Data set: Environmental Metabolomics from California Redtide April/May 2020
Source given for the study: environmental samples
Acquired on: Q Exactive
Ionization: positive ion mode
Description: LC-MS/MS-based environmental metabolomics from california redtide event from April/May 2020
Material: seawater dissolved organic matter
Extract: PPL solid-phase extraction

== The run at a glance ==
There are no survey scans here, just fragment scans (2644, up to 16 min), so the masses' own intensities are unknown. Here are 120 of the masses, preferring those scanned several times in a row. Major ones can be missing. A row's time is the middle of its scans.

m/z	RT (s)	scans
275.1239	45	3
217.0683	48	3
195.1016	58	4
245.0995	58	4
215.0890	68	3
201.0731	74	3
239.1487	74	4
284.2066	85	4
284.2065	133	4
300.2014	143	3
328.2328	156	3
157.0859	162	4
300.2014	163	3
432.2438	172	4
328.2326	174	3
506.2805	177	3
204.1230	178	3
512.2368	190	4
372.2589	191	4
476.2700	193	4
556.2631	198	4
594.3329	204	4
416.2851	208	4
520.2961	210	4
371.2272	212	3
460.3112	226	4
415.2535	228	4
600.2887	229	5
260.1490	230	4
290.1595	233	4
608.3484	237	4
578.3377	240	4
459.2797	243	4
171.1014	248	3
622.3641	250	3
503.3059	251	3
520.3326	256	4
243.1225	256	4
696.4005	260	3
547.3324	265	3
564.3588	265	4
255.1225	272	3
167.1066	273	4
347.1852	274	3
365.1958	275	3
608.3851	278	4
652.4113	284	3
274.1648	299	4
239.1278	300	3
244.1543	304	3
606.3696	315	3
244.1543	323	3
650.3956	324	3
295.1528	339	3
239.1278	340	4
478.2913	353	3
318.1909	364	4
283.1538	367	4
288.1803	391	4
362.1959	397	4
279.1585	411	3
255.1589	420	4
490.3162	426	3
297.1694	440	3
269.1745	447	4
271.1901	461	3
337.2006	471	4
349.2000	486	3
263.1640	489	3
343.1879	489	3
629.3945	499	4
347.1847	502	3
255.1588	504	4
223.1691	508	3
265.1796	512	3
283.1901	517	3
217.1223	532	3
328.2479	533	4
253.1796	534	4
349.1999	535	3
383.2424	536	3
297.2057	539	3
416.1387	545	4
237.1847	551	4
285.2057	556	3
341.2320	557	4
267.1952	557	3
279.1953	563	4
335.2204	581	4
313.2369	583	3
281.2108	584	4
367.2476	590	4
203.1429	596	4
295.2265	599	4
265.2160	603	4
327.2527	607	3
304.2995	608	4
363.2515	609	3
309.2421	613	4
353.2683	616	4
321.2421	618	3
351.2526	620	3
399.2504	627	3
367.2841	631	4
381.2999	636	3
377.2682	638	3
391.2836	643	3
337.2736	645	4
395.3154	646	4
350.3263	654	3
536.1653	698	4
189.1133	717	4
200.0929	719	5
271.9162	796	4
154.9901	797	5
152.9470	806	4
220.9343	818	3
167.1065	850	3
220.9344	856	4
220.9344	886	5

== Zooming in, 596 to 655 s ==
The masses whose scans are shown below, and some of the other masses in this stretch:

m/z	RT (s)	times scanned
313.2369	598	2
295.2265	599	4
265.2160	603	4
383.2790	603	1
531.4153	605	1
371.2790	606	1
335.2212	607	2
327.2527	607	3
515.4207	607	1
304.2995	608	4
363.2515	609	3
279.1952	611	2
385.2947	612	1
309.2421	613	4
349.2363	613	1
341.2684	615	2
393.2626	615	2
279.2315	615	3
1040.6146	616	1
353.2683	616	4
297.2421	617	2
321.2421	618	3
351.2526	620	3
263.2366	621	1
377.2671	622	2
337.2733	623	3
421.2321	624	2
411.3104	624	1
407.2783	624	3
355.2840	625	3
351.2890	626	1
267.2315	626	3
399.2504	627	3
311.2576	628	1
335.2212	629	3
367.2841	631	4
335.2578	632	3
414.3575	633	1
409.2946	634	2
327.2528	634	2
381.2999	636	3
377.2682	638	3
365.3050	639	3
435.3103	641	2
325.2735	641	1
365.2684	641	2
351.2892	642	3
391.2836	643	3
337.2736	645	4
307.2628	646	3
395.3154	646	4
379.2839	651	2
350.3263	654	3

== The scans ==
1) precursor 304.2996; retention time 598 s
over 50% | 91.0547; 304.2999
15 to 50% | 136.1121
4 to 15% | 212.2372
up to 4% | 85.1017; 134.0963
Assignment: Ion C21H38N+, likely [M]+ of C21H38N; structure open.
Fragment ions: m/z 91.0547 C7H7+; m/z 136.1121 C9H14N+; m/z 212.2372 C14H30N+ (loss of C7H8); m/z 304.2999 C21H38N+ precursor

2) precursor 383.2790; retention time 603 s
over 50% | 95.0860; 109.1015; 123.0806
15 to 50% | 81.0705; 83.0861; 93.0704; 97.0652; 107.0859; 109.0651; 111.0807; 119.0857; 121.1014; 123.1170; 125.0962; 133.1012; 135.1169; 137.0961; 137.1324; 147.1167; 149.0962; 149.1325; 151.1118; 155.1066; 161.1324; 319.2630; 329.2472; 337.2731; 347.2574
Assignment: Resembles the [M+H]+ spectrum of Muronic acid (C=C1C(=O)OC(CCCCCCCCCCCCCC(C)=O)C1C(=O)O, m/z 367.2479); the precursor differs by +CH4. So [M+H]+ of C22H38O5. The formula is firmer than the structure.
Fragment ions: m/z 81.0705 C6H9+; m/z 83.0861 C6H11+; m/z 93.0704 C7H9+; m/z 95.0860 C7H11+; m/z 97.0652 C6H9O+; m/z 107.0859 C8H11+; m/z 109.0651 C7H9O+; m/z 109.1015 C8H13+; m/z 111.0807 C7H11O+; m/z 119.0857 C9H11+; m/z 123.1170 C9H15+; m/z 125.0962 C8H13O+; m/z 137.1324 C10H17+; m/z 147.1167 C11H15+; m/z 149.0962 C10H13O+; m/z 149.1325 C11H17+; m/z 151.1118 C10H15O+; m/z 161.1324 C12H17+; m/z 319.2630 C21H35O2+ (loss of CH2O2 + H2O)

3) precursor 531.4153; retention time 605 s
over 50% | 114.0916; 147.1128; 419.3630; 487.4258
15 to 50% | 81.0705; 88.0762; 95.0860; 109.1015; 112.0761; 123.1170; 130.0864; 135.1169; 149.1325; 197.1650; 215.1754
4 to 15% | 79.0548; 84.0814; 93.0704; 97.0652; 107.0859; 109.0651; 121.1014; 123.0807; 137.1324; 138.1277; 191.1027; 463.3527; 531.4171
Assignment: Composition C32H55N2O4+; not identified further. Class: Prenol lipids.
Fragment ions: m/z 79.0548 C6H7+; m/z 81.0705 C6H9+; m/z 84.0814 C5H10N+; m/z 88.0762 C4H10NO+; m/z 93.0704 C7H9+; m/z 95.0860 C7H11+; m/z 97.0652 C6H9O+; m/z 107.0859 C8H11+; m/z 109.0651 C7H9O+; m/z 109.1015 C8H13+; m/z 112.0761 C6H10NO+; m/z 114.0916 C6H12NO+; m/z 123.1170 C9H15+; m/z 130.0864 C6H12NO2+; m/z 137.1324 C10H17+; m/z 138.1277 C9H16N+; m/z 147.1128 C6H15N2O2+; m/z 149.1325 C11H17+; m/z 191.1027 C7H15N2O4+; m/z 197.1650 C11H21N2O+; m/z 215.1754 C11H23N2O2+; m/z 419.3630 C26H47N2O2+; m/z 487.4258 C31H55N2O2+ (loss of CO2); m/z 531.4171 C32H55N2O4+ precursor

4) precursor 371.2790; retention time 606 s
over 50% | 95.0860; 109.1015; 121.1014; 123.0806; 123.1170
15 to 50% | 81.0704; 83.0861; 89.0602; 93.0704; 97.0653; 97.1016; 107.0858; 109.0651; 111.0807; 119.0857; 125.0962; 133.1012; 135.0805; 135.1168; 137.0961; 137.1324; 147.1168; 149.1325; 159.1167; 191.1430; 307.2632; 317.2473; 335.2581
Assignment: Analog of MG 18:3; mass difference +18.0106, +H2O. Ion formula C21H39O5+. Treat the relationship as a lead only.
Fragment ions: m/z 81.0704 C6H9+; m/z 83.0861 C6H11+; m/z 93.0704 C7H9+; m/z 95.0860 C7H11+; m/z 97.0653 C6H9O+; m/z 97.1016 C7H13+; m/z 107.0858 C8H11+; m/z 109.0651 C7H9O+; m/z 109.1015 C8H13+; m/z 111.0807 C7H11O+; m/z 119.0857 C9H11+; m/z 123.1170 C9H15+; m/z 125.0962 C8H13O+; m/z 137.1324 C10H17+; m/z 147.1168 C11H15+; m/z 149.1325 C11H17+; m/z 159.1167 C12H15+; m/z 191.1430 C13H19O+

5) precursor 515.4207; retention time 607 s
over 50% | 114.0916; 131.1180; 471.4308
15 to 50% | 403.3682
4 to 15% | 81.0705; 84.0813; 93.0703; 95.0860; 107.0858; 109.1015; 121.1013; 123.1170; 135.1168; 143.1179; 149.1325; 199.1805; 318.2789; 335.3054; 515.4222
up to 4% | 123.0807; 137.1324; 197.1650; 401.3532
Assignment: Ion C32H55N2O3+, likely [M+H]+ of C32H54N2O3; structure open.
Fragment ions: m/z 81.0705 C6H9+; m/z 84.0813 C5H10N+; m/z 93.0703 C7H9+; m/z 95.0860 C7H11+; m/z 107.0858 C8H11+; m/z 109.1015 C8H13+; m/z 114.0916 C6H12NO+; m/z 123.1170 C9H15+; m/z 131.1180 C6H15N2O+; m/z 143.1179 C7H15N2O+; m/z 149.1325 C11H17+; m/z 199.1805 C11H23N2O+; m/z 403.3682 C26H47N2O+; m/z 471.4308 C31H55N2O+ (loss of CO2); m/z 515.4222 C32H55N2O3+ precursor

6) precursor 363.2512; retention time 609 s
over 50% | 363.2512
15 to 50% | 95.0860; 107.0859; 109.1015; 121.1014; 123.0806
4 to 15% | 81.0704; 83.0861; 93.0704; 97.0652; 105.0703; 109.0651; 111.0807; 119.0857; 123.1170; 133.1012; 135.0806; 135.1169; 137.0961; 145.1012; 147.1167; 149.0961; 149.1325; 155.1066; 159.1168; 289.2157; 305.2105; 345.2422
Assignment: Composition C20H36NaO4+; not identified further. Another ion of the same compound would help confirm this.
Fragment ions: m/z 81.0704 C6H9+; m/z 83.0861 C6H11+; m/z 93.0704 C7H9+; m/z 95.0860 C7H11+; m/z 97.0652 C6H9O+; m/z 105.0703 C8H9+; m/z 107.0859 C8H11+; m/z 109.0651 C7H9O+; m/z 109.1015 C8H13+; m/z 111.0807 C7H11O+; m/z 119.0857 C9H11+; m/z 123.1170 C9H15+; m/z 147.1167 C11H15+; m/z 149.0961 C10H13O+; m/z 149.1325 C11H17+; m/z 155.1066 C9H15O2+; m/z 159.1168 C12H15+; m/z 363.2512 C20H36NaO4+ precursor

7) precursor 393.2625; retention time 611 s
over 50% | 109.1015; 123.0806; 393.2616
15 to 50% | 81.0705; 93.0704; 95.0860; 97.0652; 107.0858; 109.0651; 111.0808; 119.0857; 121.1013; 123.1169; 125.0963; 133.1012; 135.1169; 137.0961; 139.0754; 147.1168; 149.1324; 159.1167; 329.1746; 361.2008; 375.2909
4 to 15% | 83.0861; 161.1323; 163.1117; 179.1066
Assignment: Level 3: related to the [M+H]+ ion of 5-[5-(acetyloxymethyl)-1,2,4a-trimethyl-7-oxo-3,4,8,8a-tetrahydro-2H-naphthalen-1-yl]-3-methylpentanoic acid, CC(=O)OCC1=CC(=O)CC2C1(C)CCC(C)C2(C)CCC(C)CC(=O)O, with +CH2 (+14.0157 Da). That gives C23H36O5 ([M+H]+). The scaffold is a hypothesis.
Fragment ions: m/z 81.0705 C6H9+; m/z 83.0861 C6H11+; m/z 93.0704 C7H9+; m/z 95.0860 C7H11+; m/z 97.0652 C6H9O+; m/z 107.0858 C8H11+; m/z 109.0651 C7H9O+; m/z 109.1015 C8H13+; m/z 111.0808 C7H11O+; m/z 119.0857 C9H11+; m/z 123.1169 C9H15+; m/z 147.1168 C11H15+; m/z 149.1324 C11H17+; m/z 159.1167 C12H15+; m/z 161.1323 C12H17+; m/z 163.1117 C11H15O+; m/z 393.2616 C23H37O5+ precursor

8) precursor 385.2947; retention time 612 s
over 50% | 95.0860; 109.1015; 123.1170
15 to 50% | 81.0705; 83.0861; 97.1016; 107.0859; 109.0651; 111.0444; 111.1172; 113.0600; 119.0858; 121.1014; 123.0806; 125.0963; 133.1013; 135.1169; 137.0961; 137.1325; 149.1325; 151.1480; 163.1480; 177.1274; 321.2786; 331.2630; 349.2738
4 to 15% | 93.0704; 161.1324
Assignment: Ion C22H41O5+, likely [M+H]+ of C22H40O5; structure open.
Fragment ions: m/z 81.0705 C6H9+; m/z 83.0861 C6H11+; m/z 93.0704 C7H9+; m/z 95.0860 C7H11+; m/z 97.1016 C7H13+; m/z 107.0859 C8H11+; m/z 109.0651 C7H9O+; m/z 109.1015 C8H13+; m/z 111.0444 C6H7O2+; m/z 111.1172 C8H15+; m/z 113.0600 C6H9O2+; m/z 119.0858 C9H11+; m/z 123.1170 C9H15+; m/z 125.0963 C8H13O+; m/z 137.1325 C10H17+; m/z 149.1325 C11H17+; m/z 151.1480 C11H19+; m/z 161.1324 C12H17+; m/z 163.1480 C12H19+; m/z 177.1274 C12H17O+; m/z 321.2786 C21H37O2+ (loss of CH2O2 + H2O); m/z 331.2630 C22H35O2+ (loss of 3 H2O); m/z 349.2738 C22H37O3+ (loss of 2 H2O)

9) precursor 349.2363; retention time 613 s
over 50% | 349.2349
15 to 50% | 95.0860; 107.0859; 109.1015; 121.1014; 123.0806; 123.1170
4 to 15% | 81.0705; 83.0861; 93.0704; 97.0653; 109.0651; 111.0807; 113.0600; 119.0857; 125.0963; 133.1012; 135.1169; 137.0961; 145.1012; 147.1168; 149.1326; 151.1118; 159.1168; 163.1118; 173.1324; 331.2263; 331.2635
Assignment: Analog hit: FA 18:3;O2 | [M+H-H2O]+ | delta +56.0262 | +C3H4O. That gives C21H33O4+. The link is tentative.
Fragment ions: m/z 81.0705 C6H9+; m/z 83.0861 C6H11+; m/z 93.0704 C7H9+; m/z 95.0860 C7H11+; m/z 97.0653 C6H9O+; m/z 107.0859 C8H11+; m/z 109.0651 C7H9O+; m/z 109.1015 C8H13+; m/z 111.0807 C7H11O+; m/z 113.0600 C6H9O2+; m/z 119.0857 C9H11+; m/z 123.1170 C9H15+; m/z 125.0963 C8H13O+; m/z 147.1168 C11H15+; m/z 151.1118 C10H15O+; m/z 159.1168 C12H15+; m/z 163.1118 C11H15O+; m/z 349.2349 C21H33O4+ precursor

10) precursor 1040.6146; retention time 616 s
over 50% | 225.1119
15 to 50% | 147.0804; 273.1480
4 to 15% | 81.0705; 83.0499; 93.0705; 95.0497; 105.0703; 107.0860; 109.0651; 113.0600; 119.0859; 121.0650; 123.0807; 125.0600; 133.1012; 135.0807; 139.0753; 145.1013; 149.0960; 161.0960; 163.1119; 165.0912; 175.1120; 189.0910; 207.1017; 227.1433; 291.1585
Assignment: Ion C54H90NO18+, likely [M+NH4]+ of C54H86O18; structure open.
Fragment ions: m/z 81.0705 C6H9+; m/z 83.0499 C5H7O+; m/z 93.0705 C7H9+; m/z 95.0497 C6H7O+; m/z 105.0703 C8H9+; m/z 107.0860 C8H11+; m/z 109.0651 C7H9O+; m/z 113.0600 C6H9O2+; m/z 119.0859 C9H11+; m/z 121.0650 C8H9O+; m/z 125.0600 C7H9O2+; m/z 139.0753 C8H11O2+; m/z 147.0804 C10H11O+; m/z 149.0960 C10H13O+; m/z 161.0960 C11H13O+; m/z 163.1119 C11H15O+; m/z 165.0912 C10H13O2+; m/z 175.1120 C12H15O+; m/z 189.0910 C12H13O2+; m/z 207.1017 C12H15O3+; m/z 225.1119 C12H17O4+; m/z 227.1433 C16H19O+

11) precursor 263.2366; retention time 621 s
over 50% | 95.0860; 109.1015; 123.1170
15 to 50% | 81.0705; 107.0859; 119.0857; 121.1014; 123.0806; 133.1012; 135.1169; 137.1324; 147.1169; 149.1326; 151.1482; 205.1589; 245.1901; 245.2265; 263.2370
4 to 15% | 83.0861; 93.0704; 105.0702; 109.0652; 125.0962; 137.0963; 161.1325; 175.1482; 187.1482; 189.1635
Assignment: Composition C18H31O+; not identified further.
Fragment ions: m/z 81.0705 C6H9+; m/z 83.0861 C6H11+; m/z 93.0704 C7H9+; m/z 95.0860 C7H11+; m/z 105.0702 C8H9+; m/z 107.0859 C8H11+; m/z 109.0652 C7H9O+; m/z 109.1015 C8H13+; m/z 119.0857 C9H11+; m/z 123.1170 C9H15+; m/z 125.0962 C8H13O+; m/z 137.1324 C10H17+; m/z 147.1169 C11H15+; m/z 149.1326 C11H17+; m/z 151.1482 C11H19+; m/z 161.1325 C12H17+; m/z 175.1482 C13H19+ (loss of C5H12O); m/z 189.1635 C14H21+ (loss of C4H10O); m/z 205.1589 C14H21O+ (loss of C4H10); m/z 245.2265 C18H29+ (loss of H2O); m/z 263.2370 C18H31O+ precursor

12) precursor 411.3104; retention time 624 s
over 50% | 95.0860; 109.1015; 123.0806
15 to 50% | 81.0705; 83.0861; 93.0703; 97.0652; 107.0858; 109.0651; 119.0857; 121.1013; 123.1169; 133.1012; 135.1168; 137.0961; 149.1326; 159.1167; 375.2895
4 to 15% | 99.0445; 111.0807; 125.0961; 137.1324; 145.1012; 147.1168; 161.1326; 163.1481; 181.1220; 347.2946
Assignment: Ion C24H43O5+, likely [M+H]+ of C24H42O5; structure open.
Fragment ions: m/z 81.0705 C6H9+; m/z 83.0861 C6H11+; m/z 93.0703 C7H9+; m/z 95.0860 C7H11+; m/z 97.0652 C6H9O+; m/z 99.0445 C5H7O2+; m/z 107.0858 C8H11+; m/z 109.0651 C7H9O+; m/z 109.1015 C8H13+; m/z 111.0807 C7H11O+; m/z 119.0857 C9H11+; m/z 123.1169 C9H15+; m/z 125.0961 C8H13O+; m/z 137.1324 C10H17+; m/z 147.1168 C11H15+; m/z 149.1326 C11H17+; m/z 159.1167 C12H15+; m/z 161.1326 C12H17+; m/z 163.1481 C12H19+; m/z 181.1220 C11H17O2+; m/z 347.2946 C23H39O2+ (loss of CH2O2 + H2O); m/z 375.2895 C24H39O3+ (loss of 2 H2O)

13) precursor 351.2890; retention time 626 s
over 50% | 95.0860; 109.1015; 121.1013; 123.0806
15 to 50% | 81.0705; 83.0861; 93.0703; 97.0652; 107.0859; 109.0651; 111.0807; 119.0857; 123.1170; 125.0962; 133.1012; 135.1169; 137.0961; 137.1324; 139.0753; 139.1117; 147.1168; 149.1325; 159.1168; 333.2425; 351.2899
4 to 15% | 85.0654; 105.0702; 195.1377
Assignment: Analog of FA 20:3; mass difference +44.0262, +C2H4O. Formula C22H38O3, [M+H]+. The formula is firmer than the structure.
Fragment ions: m/z 81.0705 C6H9+; m/z 83.0861 C6H11+; m/z 85.0654 C5H9O+; m/z 93.0703 C7H9+; m/z 95.0860 C7H11+; m/z 97.0652 C6H9O+; m/z 105.0702 C8H9+; m/z 107.0859 C8H11+; m/z 109.1015 C8H13+; m/z 111.0807 C7H11O+; m/z 119.0857 C9H11+; m/z 123.1170 C9H15+; m/z 125.0962 C8H13O+; m/z 137.1324 C10H17+; m/z 139.1117 C9H15O+; m/z 147.1168 C11H15+; m/z 149.1325 C11H17+; m/z 159.1168 C12H15+; m/z 195.1377 C12H19O2+; m/z 351.2899 C22H39O3+ precursor

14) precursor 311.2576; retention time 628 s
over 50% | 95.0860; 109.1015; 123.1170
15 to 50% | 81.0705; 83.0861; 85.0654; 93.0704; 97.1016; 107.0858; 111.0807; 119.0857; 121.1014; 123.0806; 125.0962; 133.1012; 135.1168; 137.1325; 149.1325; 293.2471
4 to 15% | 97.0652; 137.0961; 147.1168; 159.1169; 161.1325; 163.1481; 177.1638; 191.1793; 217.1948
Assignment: Composition C19H35O3+; not identified further.
Fragment ions: m/z 81.0705 C6H9+; m/z 83.0861 C6H11+; m/z 85.0654 C5H9O+; m/z 93.0704 C7H9+; m/z 95.0860 C7H11+; m/z 97.0652 C6H9O+; m/z 97.1016 C7H13+; m/z 107.0858 C8H11+; m/z 109.1015 C8H13+; m/z 111.0807 C7H11O+; m/z 119.0857 C9H11+; m/z 123.1170 C9H15+; m/z 125.0962 C8H13O+; m/z 137.1325 C10H17+; m/z 147.1168 C11H15+; m/z 149.1325 C11H17+; m/z 159.1169 C12H15+; m/z 161.1325 C12H17+; m/z 163.1481 C12H19+; m/z 177.1638 C13H21+; m/z 191.1793 C14H23+; m/z 217.1948 C16H25+

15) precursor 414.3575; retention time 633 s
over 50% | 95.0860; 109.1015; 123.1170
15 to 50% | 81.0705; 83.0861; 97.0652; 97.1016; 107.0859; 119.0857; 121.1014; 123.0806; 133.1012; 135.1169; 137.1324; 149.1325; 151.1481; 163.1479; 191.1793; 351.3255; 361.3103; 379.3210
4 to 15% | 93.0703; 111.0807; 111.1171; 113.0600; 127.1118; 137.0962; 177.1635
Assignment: Composition C24H48NO4+; not identified further.
Fragment ions: m/z 81.0705 C6H9+; m/z 83.0861 C6H11+; m/z 93.0703 C7H9+; m/z 95.0860 C7H11+; m/z 97.0652 C6H9O+; m/z 97.1016 C7H13+; m/z 107.0859 C8H11+; m/z 109.1015 C8H13+; m/z 111.0807 C7H11O+; m/z 111.1171 C8H15+; m/z 113.0600 C6H9O2+; m/z 119.0857 C9H11+; m/z 123.1170 C9H15+; m/z 127.1118 C8H15O+; m/z 137.1324 C10H17+; m/z 149.1325 C11H17+; m/z 151.1481 C11H19+; m/z 163.1479 C12H19+; m/z 177.1635 C13H21+; m/z 191.1793 C14H23+; m/z 361.3103 C24H41O2+ (loss of 2 H2O + NH3); m/z 379.3210 C24H43O3+ (loss of H2O + NH3)

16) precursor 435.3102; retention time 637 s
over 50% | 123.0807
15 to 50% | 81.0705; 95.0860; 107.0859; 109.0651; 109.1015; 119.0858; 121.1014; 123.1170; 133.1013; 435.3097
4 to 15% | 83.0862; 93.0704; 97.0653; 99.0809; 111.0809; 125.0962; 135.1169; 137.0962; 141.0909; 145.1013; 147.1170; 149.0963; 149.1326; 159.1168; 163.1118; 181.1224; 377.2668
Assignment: Best ion formula, uncertain: C26H43O5+.
Fragment ions: m/z 81.0705 C6H9+; m/z 83.0862 C6H11+; m/z 93.0704 C7H9+; m/z 95.0860 C7H11+; m/z 97.0653 C6H9O+; m/z 99.0809 C6H11O+; m/z 107.0859 C8H11+; m/z 109.0651 C7H9O+; m/z 109.1015 C8H13+; m/z 111.0809 C7H11O+; m/z 119.0858 C9H11+; m/z 123.1170 C9H15+; m/z 125.0962 C8H13O+; m/z 141.0909 C8H13O2+; m/z 147.1170 C11H15+; m/z 149.0963 C10H13O+; m/z 149.1326 C11H17+; m/z 159.1168 C12H15+; m/z 163.1118 C11H15O+; m/z 181.1224 C11H17O2+; m/z 435.3097 C26H43O5+ precursor

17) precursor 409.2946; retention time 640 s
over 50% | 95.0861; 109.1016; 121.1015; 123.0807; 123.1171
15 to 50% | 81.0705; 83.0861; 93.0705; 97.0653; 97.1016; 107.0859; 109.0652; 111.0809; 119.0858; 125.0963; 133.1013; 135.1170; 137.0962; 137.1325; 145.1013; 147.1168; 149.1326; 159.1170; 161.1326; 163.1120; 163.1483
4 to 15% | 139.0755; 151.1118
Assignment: Composition C24H41O5+; not identified further.
Fragment ions: m/z 81.0705 C6H9+; m/z 83.0861 C6H11+; m/z 93.0705 C7H9+; m/z 95.0861 C7H11+; m/z 97.0653 C6H9O+; m/z 97.1016 C7H13+; m/z 107.0859 C8H11+; m/z 109.0652 C7H9O+; m/z 109.1016 C8H13+; m/z 111.0809 C7H11O+; m/z 119.0858 C9H11+; m/z 123.1171 C9H15+; m/z 125.0963 C8H13O+; m/z 137.1325 C10H17+; m/z 139.0755 C8H11O2+; m/z 147.1168 C11H15+; m/z 149.1326 C11H17+; m/z 151.1118 C10H15O+; m/z 159.1170 C12H15+; m/z 161.1326 C12H17+; m/z 163.1120 C11H15O+; m/z 163.1483 C12H19+

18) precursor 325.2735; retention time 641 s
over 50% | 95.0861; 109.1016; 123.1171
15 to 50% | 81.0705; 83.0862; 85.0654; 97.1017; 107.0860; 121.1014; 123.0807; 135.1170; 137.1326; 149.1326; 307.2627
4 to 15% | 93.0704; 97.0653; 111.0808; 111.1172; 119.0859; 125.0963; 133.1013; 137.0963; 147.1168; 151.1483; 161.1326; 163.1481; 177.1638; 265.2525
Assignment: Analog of FA 20:2; mass difference +15.9949, +O. That gives C20H36O3 ([M+H]+). Suggests an extra oxygen (hydroxylated or oxidized form). Treat the relationship as a lead only.
Fragment ions: m/z 81.0705 C6H9+; m/z 83.0862 C6H11+; m/z 85.0654 C5H9O+; m/z 93.0704 C7H9+; m/z 95.0861 C7H11+; m/z 97.0653 C6H9O+; m/z 97.1017 C7H13+; m/z 107.0860 C8H11+; m/z 109.1016 C8H13+; m/z 111.0808 C7H11O+; m/z 111.1172 C8H15+; m/z 119.0859 C9H11+; m/z 123.1171 C9H15+; m/z 125.0963 C8H13O+; m/z 137.1326 C10H17+; m/z 147.1168 C11H15+; m/z 149.1326 C11H17+; m/z 151.1483 C11H19+; m/z 161.1326 C12H17+; m/z 163.1481 C12H19+; m/z 177.1638 C13H21+

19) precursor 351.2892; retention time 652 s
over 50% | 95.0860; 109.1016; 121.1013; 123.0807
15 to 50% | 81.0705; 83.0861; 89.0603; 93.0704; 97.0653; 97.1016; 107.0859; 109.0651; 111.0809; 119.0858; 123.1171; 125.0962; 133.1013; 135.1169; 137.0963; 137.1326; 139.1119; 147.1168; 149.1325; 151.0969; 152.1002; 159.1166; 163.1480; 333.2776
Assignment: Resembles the [M+H]+ spectrum of FA 20:2 (m/z 309.2788); the precursor differs by +C2H2O. Formula C22H38O3, [M+H]+. The formula is firmer than the structure.
Fragment ions: m/z 81.0705 C6H9+; m/z 83.0861 C6H11+; m/z 93.0704 C7H9+; m/z 95.0860 C7H11+; m/z 97.0653 C6H9O+; m/z 97.1016 C7H13+; m/z 107.0859 C8H11+; m/z 109.0651 C7H9O+; m/z 109.1016 C8H13+; m/z 111.0809 C7H11O+; m/z 119.0858 C9H11+; m/z 123.1171 C9H15+; m/z 125.0962 C8H13O+; m/z 137.1326 C10H17+; m/z 139.1119 C9H15O+; m/z 147.1168 C11H15+; m/z 149.1325 C11H17+; m/z 163.1480 C12H19+

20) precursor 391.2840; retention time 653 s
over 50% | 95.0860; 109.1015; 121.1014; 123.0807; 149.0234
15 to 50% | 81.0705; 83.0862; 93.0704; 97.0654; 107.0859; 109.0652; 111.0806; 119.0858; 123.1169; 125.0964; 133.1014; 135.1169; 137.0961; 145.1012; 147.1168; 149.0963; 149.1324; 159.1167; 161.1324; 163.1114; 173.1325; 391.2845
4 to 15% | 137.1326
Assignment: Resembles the [M+H]+ spectrum of Grindelic acid (CC1=CCC2C(C)(C)CCCC2(C)C12CCC(C)(CC(=O)O)O2, m/z 321.2424); the precursor differs by +C4H6O. Likely C24H38O4, observed as [M+H]+. The scaffold is a hypothesis.
Fragment ions: m/z 81.0705 C6H9+; m/z 83.0862 C6H11+; m/z 93.0704 C7H9+; m/z 95.0860 C7H11+; m/z 97.0654 C6H9O+; m/z 107.0859 C8H11+; m/z 109.1015 C8H13+; m/z 111.0806 C7H11O+; m/z 119.0858 C9H11+; m/z 125.0964 C8H13O+; m/z 147.1168 C11H15+; m/z 149.0963 C10H13O+; m/z 149.1324 C11H17+; m/z 159.1167 C12H15+; m/z 161.1324 C12H17+; m/z 163.1114 C11H15O+; m/z 173.1325 C13H17+; m/z 391.2845 C24H39O4+ precursor

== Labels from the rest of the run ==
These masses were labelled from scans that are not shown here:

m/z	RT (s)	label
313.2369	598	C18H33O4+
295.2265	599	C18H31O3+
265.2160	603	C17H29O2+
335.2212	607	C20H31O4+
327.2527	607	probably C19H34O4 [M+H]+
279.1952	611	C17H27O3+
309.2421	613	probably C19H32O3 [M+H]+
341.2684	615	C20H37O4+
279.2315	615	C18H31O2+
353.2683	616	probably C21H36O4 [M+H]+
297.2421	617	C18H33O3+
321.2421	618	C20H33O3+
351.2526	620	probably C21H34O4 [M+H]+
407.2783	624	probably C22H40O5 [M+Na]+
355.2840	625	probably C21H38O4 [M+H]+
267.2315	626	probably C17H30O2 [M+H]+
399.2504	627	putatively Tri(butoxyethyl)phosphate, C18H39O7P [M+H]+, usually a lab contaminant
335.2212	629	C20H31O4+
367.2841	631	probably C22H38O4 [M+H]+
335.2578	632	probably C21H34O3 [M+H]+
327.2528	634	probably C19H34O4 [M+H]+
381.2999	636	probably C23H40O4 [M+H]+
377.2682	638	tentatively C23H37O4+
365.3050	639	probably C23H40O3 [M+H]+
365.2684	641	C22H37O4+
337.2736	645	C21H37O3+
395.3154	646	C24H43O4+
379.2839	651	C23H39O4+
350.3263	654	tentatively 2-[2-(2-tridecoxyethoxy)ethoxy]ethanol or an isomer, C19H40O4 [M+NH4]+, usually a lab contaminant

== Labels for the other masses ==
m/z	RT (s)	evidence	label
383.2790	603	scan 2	probably C22H38O5 [M+H]+
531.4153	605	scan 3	C32H55N2O4+
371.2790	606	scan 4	C21H39O5+
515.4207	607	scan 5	probably C32H54N2O3 [M+H]+
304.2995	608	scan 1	probably C21H38N [M]+
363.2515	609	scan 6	probably C20H36NaO4+
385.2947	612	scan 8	probably C22H40O5 [M+H]+
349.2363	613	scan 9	C21H33O4+
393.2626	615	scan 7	probably C23H36O5 [M+H]+
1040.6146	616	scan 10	probably C54H86O18 [M+NH4]+
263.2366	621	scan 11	C18H31O+
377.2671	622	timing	probably [M+Na]+ of the molecule that gives 355.2840 (C21H38O4)
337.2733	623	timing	probably [M+H-H2O]+ of the molecule that gives 355.2840 (C21H38O4)
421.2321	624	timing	probably [M+Na]+ of the molecule that gives 399.2504 (putatively Tri(butoxyethyl)phosphate), usually a lab contaminant
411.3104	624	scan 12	probably C24H42O5 [M+H]+
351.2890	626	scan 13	probably C22H38O3 [M+H]+
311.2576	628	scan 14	C19H35O3+
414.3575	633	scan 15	C24H48NO4+
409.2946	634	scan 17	C24H41O5+
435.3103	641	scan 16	tentatively C26H43O5+
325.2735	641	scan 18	probably C20H36O3 [M+H]+
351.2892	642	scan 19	probably C22H38O3 [M+H]+
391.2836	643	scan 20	probably C24H38O4 [M+H]+
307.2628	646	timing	probably [M+H-H2O]+ of the molecule that gives 325.2735 (C20H36O3)

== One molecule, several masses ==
- At 625 s, 3 masses probably come from one molecule, C21H38O4: 355.2840 [M+H]+, 377.2671 [M+Na]+ and 337.2733 [M+H-H2O]+.
- At 627 s, 2 masses probably come from one molecule, putatively Tri(butoxyethyl)phosphate (C18H39O7P), usually a lab contaminant: 399.2504 [M+H]+ and 421.2321 [M+Na]+.
- At 641 s, 2 masses probably come from one molecule, C20H36O3: 325.2735 [M+H]+ and 307.2628 [M+H-H2O]+.